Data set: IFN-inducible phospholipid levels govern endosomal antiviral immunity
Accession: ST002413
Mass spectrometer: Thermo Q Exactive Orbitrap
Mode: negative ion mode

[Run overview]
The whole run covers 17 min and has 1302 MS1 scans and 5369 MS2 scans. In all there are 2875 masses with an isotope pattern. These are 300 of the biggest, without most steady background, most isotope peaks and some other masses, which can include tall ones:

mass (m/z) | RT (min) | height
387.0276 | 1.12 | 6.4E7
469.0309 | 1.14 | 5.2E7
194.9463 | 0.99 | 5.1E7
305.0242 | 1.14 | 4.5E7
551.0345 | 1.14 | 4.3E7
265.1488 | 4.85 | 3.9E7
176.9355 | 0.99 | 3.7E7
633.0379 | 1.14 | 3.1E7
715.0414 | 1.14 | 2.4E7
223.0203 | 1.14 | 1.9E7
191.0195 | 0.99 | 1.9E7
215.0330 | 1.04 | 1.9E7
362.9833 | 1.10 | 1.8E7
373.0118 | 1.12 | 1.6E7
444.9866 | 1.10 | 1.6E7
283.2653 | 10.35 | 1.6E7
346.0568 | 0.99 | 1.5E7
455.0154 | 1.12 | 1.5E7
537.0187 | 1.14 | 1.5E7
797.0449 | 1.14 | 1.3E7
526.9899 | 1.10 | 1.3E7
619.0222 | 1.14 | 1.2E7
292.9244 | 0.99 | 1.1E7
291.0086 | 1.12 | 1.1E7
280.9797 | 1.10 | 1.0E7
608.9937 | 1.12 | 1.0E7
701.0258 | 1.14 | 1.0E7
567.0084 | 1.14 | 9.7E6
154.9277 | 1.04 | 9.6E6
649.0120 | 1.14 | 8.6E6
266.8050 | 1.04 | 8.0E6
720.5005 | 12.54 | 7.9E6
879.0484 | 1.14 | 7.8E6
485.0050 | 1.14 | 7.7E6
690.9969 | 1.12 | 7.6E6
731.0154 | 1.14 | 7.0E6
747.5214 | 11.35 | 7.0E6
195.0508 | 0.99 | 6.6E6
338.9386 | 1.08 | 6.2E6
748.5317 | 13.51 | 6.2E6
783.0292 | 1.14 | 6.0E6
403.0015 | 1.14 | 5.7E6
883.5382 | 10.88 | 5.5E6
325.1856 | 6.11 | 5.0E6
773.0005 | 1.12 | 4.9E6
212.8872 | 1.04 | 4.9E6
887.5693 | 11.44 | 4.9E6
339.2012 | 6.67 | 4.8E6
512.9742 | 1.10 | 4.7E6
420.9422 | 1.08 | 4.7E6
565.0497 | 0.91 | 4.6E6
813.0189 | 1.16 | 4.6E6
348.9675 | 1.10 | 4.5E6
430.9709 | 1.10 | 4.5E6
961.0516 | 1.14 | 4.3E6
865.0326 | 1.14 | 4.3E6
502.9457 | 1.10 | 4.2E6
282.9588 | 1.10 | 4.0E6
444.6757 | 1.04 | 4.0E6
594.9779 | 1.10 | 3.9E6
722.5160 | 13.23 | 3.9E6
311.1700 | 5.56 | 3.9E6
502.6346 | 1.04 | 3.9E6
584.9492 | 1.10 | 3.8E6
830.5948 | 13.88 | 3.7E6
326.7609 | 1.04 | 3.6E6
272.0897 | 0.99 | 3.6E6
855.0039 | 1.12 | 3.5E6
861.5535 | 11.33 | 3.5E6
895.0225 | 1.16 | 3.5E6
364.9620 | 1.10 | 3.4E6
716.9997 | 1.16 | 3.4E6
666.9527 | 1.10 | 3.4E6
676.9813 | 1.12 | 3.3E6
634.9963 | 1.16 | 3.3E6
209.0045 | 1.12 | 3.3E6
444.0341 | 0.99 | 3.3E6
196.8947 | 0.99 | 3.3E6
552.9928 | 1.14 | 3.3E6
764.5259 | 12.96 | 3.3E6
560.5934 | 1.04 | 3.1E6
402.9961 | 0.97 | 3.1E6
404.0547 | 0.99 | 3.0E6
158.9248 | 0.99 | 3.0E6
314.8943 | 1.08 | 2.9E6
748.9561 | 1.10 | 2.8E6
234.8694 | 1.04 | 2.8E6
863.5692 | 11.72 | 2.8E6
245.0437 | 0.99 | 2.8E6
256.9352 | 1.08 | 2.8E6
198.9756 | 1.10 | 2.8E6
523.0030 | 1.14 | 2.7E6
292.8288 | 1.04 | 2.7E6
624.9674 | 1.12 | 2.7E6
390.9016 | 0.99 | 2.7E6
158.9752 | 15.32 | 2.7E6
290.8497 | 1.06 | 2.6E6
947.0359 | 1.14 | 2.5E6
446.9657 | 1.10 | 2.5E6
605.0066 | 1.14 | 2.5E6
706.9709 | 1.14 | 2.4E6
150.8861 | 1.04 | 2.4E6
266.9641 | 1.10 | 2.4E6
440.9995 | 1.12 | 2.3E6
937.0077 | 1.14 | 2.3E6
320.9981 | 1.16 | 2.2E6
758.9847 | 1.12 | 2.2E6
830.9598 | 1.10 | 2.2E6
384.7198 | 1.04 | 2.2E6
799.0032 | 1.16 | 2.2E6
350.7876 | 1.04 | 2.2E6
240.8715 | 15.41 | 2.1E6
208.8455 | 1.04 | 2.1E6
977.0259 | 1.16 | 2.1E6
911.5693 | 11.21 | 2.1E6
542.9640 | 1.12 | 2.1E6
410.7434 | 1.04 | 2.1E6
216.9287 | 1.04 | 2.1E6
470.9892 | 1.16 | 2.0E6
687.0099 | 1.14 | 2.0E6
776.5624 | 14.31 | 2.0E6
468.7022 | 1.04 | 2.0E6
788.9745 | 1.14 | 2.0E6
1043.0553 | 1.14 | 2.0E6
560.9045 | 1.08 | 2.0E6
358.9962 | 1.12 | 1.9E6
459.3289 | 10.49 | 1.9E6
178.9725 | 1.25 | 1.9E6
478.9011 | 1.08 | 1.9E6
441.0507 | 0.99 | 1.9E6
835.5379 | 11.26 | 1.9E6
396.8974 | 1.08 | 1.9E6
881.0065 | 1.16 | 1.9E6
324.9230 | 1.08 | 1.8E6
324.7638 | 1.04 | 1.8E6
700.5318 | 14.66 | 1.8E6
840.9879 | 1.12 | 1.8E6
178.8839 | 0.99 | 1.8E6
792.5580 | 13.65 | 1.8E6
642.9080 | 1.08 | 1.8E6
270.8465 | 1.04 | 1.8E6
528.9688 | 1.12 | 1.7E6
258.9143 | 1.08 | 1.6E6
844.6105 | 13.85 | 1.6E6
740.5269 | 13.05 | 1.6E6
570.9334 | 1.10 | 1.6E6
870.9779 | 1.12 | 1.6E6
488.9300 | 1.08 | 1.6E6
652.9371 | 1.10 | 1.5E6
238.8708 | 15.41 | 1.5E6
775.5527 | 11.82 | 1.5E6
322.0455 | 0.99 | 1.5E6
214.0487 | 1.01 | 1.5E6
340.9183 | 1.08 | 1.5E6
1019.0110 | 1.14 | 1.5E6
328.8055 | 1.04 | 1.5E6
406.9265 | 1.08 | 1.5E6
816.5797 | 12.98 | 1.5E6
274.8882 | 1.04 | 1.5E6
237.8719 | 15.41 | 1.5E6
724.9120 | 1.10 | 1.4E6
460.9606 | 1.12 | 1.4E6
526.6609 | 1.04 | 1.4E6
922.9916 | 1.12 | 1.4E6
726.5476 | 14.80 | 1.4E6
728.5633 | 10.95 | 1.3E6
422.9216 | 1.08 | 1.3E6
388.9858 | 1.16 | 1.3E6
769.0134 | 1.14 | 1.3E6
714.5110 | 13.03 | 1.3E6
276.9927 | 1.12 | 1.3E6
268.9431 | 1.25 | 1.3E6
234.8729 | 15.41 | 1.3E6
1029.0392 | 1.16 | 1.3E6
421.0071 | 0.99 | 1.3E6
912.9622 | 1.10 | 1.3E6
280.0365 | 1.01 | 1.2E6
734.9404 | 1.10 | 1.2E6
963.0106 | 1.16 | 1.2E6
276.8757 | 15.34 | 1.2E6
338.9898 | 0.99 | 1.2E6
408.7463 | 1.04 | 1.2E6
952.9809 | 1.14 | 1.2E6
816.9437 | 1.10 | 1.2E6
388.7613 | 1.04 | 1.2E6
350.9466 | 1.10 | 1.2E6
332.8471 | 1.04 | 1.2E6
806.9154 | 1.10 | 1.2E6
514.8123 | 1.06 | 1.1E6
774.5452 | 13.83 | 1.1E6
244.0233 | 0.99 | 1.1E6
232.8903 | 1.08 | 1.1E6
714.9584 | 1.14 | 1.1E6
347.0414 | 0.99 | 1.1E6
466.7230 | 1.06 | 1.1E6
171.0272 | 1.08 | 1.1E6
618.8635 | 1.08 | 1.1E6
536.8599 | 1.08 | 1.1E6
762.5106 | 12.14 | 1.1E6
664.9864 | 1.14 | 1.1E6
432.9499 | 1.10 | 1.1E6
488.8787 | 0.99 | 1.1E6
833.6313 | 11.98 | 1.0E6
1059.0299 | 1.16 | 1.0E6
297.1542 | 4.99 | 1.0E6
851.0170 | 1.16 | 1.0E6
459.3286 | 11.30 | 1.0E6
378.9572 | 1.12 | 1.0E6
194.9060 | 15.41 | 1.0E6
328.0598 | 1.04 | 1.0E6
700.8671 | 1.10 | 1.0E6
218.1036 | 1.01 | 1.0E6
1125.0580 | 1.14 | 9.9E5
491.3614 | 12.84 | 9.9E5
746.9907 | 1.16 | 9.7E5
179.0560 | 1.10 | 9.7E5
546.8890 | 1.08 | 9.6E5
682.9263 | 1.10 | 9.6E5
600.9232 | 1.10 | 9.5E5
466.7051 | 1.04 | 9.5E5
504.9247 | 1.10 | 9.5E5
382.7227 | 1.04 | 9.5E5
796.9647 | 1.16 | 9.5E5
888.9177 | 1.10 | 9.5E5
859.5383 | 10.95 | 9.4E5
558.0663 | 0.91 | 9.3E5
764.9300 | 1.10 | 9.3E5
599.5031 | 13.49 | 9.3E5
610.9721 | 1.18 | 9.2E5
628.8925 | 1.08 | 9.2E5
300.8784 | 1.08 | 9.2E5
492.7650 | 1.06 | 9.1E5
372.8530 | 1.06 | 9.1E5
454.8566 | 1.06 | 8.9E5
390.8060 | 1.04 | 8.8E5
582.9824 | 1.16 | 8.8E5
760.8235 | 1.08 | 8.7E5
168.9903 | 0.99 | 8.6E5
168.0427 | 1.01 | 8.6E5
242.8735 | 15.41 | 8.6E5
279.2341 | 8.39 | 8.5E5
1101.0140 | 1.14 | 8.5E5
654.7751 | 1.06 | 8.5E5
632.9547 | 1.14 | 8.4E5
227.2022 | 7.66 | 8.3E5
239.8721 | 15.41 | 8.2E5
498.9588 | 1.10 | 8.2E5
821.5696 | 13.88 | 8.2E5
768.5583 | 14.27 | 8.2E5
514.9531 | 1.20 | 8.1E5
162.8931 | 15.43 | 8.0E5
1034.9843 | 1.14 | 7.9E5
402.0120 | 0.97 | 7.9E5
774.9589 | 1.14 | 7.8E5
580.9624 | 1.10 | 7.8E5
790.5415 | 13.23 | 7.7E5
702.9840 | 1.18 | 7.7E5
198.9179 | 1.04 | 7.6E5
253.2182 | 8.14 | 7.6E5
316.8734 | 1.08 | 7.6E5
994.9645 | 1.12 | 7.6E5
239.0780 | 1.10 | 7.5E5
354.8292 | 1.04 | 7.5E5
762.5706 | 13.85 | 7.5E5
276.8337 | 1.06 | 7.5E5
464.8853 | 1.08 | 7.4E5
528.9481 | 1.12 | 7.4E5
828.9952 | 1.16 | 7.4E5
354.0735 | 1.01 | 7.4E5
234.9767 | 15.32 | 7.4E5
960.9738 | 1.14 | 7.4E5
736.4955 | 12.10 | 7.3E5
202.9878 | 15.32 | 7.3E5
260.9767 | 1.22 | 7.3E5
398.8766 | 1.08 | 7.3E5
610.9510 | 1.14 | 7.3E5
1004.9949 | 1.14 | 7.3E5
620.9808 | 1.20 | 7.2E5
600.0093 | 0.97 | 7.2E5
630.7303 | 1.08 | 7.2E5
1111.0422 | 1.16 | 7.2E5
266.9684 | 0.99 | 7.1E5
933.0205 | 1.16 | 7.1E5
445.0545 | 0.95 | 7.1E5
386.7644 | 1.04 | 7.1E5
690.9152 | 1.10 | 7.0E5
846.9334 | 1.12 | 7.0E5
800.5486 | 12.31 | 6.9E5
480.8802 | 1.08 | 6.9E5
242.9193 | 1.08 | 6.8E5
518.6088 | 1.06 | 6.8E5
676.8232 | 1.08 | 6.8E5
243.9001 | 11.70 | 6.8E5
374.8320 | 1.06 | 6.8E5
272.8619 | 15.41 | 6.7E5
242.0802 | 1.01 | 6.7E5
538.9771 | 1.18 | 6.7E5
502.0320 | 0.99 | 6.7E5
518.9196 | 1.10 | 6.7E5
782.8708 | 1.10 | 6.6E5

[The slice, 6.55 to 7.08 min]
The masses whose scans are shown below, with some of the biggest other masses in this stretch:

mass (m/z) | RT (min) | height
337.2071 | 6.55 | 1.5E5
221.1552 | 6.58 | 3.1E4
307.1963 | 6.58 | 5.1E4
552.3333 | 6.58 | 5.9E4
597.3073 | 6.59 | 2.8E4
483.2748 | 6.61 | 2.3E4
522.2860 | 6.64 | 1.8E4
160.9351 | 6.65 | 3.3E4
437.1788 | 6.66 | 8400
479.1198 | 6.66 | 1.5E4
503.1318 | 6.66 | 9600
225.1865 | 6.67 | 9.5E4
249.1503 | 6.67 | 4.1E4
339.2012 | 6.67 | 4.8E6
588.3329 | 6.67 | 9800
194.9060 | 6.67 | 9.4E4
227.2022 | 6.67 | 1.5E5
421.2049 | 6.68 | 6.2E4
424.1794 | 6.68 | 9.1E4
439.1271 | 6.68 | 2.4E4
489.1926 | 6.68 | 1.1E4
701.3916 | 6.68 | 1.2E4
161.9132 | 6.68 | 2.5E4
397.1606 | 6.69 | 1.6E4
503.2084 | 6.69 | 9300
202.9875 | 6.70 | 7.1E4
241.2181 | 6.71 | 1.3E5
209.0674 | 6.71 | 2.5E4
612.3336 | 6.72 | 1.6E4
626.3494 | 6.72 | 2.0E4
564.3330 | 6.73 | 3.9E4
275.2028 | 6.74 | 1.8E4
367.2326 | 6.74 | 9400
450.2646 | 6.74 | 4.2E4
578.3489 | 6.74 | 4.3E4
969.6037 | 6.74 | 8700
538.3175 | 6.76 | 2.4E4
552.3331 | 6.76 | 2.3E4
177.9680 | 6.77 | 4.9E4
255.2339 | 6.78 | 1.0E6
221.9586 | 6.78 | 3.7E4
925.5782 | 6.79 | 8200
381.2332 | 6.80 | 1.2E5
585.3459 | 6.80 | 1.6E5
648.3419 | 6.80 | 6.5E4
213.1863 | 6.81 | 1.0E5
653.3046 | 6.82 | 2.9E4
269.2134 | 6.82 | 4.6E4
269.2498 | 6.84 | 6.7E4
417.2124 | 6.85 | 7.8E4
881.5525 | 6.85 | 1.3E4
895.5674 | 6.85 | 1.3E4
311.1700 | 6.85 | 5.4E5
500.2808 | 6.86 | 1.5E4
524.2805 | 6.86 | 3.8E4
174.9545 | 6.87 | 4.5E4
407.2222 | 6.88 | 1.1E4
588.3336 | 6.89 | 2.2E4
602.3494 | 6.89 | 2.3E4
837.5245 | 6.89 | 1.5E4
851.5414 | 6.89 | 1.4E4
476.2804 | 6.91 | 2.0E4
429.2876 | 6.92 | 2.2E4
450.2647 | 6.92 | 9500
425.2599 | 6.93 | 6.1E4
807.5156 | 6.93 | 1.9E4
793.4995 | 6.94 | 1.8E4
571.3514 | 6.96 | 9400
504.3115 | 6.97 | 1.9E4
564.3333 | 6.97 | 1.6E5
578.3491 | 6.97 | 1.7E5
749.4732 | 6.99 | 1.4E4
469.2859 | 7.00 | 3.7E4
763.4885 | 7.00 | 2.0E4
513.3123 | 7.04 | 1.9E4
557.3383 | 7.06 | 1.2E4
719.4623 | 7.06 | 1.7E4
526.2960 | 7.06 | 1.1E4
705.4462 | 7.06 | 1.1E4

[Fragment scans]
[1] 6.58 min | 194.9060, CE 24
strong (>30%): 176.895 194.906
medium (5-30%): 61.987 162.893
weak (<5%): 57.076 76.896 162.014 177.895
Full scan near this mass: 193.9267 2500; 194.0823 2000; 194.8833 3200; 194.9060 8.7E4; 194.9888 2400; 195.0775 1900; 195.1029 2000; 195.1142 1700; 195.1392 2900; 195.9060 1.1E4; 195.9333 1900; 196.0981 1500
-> Likely inorganic or metal-containing ion.

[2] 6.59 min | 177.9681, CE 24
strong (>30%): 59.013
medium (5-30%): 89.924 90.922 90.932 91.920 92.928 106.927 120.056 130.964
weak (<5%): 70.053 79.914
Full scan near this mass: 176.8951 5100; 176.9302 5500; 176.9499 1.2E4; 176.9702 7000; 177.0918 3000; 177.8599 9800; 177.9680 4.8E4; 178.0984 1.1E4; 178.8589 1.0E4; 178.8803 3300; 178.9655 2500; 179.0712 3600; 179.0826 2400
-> Likely inorganic or metal-containing ion.

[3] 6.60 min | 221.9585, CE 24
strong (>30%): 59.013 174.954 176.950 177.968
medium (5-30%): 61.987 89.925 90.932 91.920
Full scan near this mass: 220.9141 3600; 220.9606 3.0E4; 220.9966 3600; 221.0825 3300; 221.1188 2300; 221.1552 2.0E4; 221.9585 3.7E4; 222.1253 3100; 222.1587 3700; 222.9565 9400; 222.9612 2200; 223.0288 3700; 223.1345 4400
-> Likely inorganic or metal-containing ion.

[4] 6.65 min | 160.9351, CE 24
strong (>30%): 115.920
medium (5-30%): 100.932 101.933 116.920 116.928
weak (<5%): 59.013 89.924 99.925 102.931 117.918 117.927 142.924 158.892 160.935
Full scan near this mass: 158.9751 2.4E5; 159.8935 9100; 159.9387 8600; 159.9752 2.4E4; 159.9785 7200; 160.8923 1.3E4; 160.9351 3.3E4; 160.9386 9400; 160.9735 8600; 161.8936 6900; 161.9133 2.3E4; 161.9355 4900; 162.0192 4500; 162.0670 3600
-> Likely inorganic or metal-containing ion. The spectrum may be mixed.

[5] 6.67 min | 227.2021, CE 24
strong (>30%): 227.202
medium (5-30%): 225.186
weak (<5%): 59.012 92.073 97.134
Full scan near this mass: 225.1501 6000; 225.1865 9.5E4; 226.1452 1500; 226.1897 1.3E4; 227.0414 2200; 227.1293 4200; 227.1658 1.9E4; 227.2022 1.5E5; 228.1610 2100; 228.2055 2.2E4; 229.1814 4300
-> Composition C14H27O2-; not identified further. A better scan would help confirm this.

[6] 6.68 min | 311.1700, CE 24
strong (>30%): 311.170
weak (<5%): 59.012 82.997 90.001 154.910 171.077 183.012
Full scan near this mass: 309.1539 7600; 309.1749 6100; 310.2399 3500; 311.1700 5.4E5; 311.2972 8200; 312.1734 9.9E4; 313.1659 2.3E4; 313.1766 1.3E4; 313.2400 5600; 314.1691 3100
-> Tentative composition C17H27O3S-.

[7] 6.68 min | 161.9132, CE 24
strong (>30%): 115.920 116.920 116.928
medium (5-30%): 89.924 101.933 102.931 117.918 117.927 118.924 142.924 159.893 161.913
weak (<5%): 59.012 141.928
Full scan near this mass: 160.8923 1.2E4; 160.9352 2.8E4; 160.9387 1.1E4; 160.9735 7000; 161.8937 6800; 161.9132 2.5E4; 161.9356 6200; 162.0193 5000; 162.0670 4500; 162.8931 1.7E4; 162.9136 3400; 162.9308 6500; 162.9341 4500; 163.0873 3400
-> Likely inorganic or metal-containing ion. The spectrum may be mixed.

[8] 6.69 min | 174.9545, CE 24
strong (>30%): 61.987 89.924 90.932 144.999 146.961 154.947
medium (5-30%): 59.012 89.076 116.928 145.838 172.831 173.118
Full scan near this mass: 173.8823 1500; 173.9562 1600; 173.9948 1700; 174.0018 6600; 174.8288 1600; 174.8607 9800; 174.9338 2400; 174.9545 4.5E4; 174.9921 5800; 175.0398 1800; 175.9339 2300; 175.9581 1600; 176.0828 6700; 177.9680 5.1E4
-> Likely inorganic or metal-containing ion.

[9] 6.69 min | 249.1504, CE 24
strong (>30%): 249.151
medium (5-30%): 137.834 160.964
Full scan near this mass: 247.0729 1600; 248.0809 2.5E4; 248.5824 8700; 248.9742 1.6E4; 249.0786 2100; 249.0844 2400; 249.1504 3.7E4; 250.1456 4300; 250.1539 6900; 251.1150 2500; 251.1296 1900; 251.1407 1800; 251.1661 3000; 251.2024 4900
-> Tentative composition C15H21O3-. A better scan would help confirm this.

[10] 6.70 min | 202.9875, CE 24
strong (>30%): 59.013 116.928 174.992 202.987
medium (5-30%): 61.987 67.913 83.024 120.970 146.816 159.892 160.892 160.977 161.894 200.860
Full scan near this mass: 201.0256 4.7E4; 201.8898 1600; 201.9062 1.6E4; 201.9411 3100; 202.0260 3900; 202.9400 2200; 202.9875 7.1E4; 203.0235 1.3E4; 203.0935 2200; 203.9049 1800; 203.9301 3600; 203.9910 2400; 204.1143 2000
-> Precursor loses CO to 174.992, C2H2O to 160.977.

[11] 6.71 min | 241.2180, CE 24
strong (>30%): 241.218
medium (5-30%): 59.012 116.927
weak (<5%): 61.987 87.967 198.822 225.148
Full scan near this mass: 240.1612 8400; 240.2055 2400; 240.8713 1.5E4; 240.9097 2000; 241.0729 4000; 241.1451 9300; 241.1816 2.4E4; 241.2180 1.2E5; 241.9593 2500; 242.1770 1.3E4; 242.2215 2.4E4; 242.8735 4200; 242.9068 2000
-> Tentative composition C15H29O2-. A better scan would help confirm this.

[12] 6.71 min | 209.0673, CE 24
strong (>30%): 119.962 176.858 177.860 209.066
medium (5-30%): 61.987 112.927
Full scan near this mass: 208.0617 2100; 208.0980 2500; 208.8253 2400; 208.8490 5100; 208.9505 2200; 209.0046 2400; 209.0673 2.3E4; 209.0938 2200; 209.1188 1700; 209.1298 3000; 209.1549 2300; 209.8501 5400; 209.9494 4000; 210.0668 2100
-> Likely inorganic or metal-containing ion. The spectrum may be mixed.

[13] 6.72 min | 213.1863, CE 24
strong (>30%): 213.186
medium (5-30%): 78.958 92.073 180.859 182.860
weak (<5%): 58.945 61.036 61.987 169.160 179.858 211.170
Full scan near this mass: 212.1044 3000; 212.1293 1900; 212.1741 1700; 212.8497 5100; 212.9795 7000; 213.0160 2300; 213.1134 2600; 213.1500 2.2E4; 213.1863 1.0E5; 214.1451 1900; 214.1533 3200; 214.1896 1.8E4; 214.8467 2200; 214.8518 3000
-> Tentative composition C13H25O2-. A better scan would help confirm this.

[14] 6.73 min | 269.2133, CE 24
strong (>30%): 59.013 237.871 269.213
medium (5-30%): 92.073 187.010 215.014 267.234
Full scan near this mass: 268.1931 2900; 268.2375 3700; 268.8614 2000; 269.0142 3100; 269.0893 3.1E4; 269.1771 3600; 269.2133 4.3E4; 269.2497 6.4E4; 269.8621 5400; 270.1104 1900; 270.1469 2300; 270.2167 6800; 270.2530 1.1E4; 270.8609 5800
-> Tentative composition C16H29O3-. A better scan would help confirm this. The spectrum may be mixed.

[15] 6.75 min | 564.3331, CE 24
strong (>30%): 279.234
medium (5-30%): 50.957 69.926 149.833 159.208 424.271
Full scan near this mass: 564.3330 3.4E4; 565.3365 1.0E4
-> Likely the lipid LPC 18:2 (C26H50NO7P, [M+HCOO]-).
Annotated peaks: 279.234 C18H31O2-; 424.271 C23H38NO6-

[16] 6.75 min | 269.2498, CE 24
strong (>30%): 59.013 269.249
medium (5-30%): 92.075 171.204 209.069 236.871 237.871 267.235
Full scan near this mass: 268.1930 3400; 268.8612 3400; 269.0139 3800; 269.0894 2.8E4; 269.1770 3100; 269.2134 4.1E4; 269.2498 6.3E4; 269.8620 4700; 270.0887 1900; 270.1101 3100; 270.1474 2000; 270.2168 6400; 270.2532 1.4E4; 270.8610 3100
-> Ion C17H33O2-, likely [M-H]- of C17H34O2; structure open. The spectrum may be mixed.

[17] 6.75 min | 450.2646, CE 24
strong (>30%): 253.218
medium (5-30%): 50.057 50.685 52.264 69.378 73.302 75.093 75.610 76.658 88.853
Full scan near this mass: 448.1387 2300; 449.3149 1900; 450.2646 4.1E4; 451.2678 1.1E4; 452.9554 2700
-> Likely the lipid LPE 16:1 (C21H42NO7P, [M-H]-). Some main peaks are unassigned, so the spectrum may be mixed.

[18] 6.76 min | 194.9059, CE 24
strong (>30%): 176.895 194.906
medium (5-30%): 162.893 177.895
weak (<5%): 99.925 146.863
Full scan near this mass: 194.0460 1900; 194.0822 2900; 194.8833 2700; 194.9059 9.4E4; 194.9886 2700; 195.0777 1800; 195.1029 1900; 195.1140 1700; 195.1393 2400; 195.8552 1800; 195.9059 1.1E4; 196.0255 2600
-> Likely inorganic or metal-containing ion.

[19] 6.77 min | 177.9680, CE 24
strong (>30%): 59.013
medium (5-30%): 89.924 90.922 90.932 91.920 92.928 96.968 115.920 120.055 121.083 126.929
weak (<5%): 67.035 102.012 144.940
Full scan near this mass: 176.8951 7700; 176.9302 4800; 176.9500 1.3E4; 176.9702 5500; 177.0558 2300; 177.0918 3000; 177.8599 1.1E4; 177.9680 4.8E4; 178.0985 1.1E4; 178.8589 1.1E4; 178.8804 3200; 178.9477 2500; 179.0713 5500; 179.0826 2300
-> Likely inorganic or metal-containing ion.

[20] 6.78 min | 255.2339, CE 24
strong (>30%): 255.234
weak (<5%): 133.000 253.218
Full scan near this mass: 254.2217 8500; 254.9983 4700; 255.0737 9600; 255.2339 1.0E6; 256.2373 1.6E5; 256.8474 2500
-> Composition C16H31O2-; not identified further. A better scan would help confirm this.

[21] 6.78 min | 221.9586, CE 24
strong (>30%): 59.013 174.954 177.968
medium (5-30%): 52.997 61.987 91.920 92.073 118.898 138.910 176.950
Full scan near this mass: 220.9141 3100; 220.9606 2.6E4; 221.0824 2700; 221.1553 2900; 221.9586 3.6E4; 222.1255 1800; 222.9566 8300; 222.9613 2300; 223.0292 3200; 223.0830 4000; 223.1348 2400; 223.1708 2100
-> Likely inorganic or metal-containing ion.

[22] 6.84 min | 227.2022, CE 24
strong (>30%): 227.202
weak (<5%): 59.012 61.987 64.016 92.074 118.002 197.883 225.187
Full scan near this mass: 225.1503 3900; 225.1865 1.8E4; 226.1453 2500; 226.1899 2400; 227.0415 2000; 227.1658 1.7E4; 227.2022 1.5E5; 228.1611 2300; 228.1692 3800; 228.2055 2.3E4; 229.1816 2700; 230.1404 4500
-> Composition C14H27O2-; not identified further. A better scan would help confirm this.

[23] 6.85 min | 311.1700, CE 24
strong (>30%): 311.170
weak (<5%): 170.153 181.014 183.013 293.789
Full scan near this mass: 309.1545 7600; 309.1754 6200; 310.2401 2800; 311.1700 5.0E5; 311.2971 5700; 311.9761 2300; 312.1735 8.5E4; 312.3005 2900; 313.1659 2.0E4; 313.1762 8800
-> Tentative composition C17H27O3S-.

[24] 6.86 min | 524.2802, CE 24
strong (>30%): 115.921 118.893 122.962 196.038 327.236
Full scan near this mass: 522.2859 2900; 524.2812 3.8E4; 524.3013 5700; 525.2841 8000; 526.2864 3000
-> Tentative composition C27H43NO7P-. Some main peaks are unassigned, so the spectrum may be mixed.

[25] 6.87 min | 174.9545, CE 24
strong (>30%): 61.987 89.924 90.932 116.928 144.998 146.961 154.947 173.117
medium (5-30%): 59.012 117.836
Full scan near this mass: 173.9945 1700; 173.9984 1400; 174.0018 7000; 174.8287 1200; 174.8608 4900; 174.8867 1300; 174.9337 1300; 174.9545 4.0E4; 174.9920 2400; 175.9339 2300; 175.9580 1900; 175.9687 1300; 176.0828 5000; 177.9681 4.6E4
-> Likely inorganic or metal-containing ion.

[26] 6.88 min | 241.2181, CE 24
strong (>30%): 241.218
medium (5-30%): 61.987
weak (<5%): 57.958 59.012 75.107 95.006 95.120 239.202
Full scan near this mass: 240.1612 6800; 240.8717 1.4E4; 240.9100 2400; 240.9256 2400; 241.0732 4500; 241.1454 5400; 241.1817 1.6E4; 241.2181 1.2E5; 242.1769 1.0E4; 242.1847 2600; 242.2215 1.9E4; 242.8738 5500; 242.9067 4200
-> Tentative composition C15H29O2-. A better scan would help confirm this.

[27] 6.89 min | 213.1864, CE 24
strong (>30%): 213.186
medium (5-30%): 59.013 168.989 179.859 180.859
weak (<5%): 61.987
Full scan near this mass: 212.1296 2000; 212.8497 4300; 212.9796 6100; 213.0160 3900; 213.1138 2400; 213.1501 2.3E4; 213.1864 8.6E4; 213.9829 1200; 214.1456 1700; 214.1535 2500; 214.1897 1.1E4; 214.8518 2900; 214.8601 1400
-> Likely inorganic or metal-containing ion. A better scan would help confirm this.

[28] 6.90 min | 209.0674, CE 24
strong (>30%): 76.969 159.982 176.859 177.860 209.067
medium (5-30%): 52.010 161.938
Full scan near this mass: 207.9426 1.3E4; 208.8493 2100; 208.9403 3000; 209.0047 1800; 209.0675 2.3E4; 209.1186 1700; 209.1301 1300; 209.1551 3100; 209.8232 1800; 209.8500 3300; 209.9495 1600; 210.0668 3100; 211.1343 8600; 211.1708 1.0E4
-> Likely inorganic or metal-containing ion. A better scan would help confirm this.

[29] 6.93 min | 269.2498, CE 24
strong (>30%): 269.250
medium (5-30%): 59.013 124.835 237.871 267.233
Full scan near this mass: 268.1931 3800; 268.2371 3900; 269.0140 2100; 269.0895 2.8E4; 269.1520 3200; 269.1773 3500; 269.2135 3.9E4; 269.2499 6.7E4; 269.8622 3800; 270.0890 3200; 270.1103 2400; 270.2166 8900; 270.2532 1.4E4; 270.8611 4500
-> Ion C17H33O2-, likely [M-H]- of C17H34O2; structure open. The spectrum may be mixed.

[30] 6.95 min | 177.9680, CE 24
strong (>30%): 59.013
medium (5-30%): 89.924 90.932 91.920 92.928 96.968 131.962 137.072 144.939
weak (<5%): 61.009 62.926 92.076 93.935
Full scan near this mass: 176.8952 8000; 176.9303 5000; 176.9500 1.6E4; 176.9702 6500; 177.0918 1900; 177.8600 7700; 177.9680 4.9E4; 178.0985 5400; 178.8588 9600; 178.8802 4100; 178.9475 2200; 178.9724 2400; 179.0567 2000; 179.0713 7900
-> Likely inorganic or metal-containing ion.

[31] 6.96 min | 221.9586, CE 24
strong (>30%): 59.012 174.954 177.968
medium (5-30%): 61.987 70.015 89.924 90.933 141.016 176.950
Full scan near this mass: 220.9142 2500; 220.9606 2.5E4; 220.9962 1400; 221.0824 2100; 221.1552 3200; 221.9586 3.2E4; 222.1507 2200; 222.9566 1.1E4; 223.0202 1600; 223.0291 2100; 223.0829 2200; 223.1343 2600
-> Likely inorganic or metal-containing ion.

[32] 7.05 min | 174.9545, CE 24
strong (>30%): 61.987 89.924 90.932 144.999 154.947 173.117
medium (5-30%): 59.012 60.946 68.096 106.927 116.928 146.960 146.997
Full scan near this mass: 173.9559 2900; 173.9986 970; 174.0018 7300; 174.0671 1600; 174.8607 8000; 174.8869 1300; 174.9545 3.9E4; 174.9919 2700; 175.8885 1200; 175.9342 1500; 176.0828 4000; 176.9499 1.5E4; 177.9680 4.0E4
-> Likely inorganic or metal-containing ion.

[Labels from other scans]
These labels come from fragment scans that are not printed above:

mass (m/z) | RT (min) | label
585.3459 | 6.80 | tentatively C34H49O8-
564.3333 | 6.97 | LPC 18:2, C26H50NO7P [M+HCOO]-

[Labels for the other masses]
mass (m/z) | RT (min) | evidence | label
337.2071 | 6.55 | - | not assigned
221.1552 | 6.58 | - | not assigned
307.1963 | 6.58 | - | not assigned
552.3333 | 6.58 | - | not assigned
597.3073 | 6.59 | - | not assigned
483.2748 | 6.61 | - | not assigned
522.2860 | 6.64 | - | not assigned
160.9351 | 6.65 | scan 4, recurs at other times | probably an inorganic or metal-containing ion (perhaps background, or a peak's tail)
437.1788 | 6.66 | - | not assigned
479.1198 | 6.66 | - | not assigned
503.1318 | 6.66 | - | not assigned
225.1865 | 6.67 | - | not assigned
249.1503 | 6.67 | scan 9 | tentatively C15H21O3-
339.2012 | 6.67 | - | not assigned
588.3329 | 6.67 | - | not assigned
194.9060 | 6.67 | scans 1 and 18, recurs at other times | probably an inorganic or metal-containing ion (perhaps background, or a peak's tail)
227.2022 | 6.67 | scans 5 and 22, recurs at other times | probably C14H27O2- (perhaps background, or a peak's tail)
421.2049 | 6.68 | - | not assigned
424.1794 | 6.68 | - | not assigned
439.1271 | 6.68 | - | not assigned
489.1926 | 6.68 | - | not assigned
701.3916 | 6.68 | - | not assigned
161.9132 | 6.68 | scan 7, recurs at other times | probably an inorganic or metal-containing ion (perhaps background, or a peak's tail)
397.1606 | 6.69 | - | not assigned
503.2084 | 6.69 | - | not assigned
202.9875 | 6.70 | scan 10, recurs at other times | not assigned (perhaps background, or a peak's tail)
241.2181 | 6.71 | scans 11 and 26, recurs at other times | tentatively C15H29O2- (perhaps background, or a peak's tail)
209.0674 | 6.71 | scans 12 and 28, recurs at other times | probably an inorganic or metal-containing ion (perhaps background, or a peak's tail)
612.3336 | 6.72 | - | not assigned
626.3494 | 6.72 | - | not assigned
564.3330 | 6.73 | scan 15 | likely LPC 18:2, C26H50NO7P [M+HCOO]-
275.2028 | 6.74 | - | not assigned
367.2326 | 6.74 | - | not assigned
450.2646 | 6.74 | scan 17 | likely LPE 16:1, C21H42NO7P [M-H]- (the spectrum may be mixed)
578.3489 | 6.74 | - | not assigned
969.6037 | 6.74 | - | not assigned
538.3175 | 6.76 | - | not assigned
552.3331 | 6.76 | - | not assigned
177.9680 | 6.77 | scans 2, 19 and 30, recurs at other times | probably an inorganic or metal-containing ion (perhaps background, or a peak's tail)
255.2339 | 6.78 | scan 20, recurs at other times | probably C16H31O2- (perhaps background, or a peak's tail)
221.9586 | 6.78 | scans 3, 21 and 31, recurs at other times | probably an inorganic or metal-containing ion (perhaps background, or a peak's tail)
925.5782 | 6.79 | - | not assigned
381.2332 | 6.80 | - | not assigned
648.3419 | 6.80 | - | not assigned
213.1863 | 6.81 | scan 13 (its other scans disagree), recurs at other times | tentatively C13H25O2- (perhaps background, or a peak's tail)
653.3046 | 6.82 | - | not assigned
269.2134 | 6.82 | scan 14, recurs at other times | tentatively C16H29O3- (the spectrum may be mixed) (perhaps background, or a peak's tail)
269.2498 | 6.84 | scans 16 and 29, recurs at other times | probably C17H34O2 [M-H]- (the spectrum may be mixed) (perhaps background, or a peak's tail)
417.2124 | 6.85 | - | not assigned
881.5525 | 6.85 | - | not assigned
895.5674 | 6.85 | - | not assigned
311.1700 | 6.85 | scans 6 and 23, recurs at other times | tentatively C17H27O3S- (perhaps background, or a peak's tail)
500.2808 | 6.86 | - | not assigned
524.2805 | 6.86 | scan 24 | tentatively C27H43NO7P- (the spectrum may be mixed)
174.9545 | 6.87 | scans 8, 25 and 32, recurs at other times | probably an inorganic or metal-containing ion (perhaps background, or a peak's tail)
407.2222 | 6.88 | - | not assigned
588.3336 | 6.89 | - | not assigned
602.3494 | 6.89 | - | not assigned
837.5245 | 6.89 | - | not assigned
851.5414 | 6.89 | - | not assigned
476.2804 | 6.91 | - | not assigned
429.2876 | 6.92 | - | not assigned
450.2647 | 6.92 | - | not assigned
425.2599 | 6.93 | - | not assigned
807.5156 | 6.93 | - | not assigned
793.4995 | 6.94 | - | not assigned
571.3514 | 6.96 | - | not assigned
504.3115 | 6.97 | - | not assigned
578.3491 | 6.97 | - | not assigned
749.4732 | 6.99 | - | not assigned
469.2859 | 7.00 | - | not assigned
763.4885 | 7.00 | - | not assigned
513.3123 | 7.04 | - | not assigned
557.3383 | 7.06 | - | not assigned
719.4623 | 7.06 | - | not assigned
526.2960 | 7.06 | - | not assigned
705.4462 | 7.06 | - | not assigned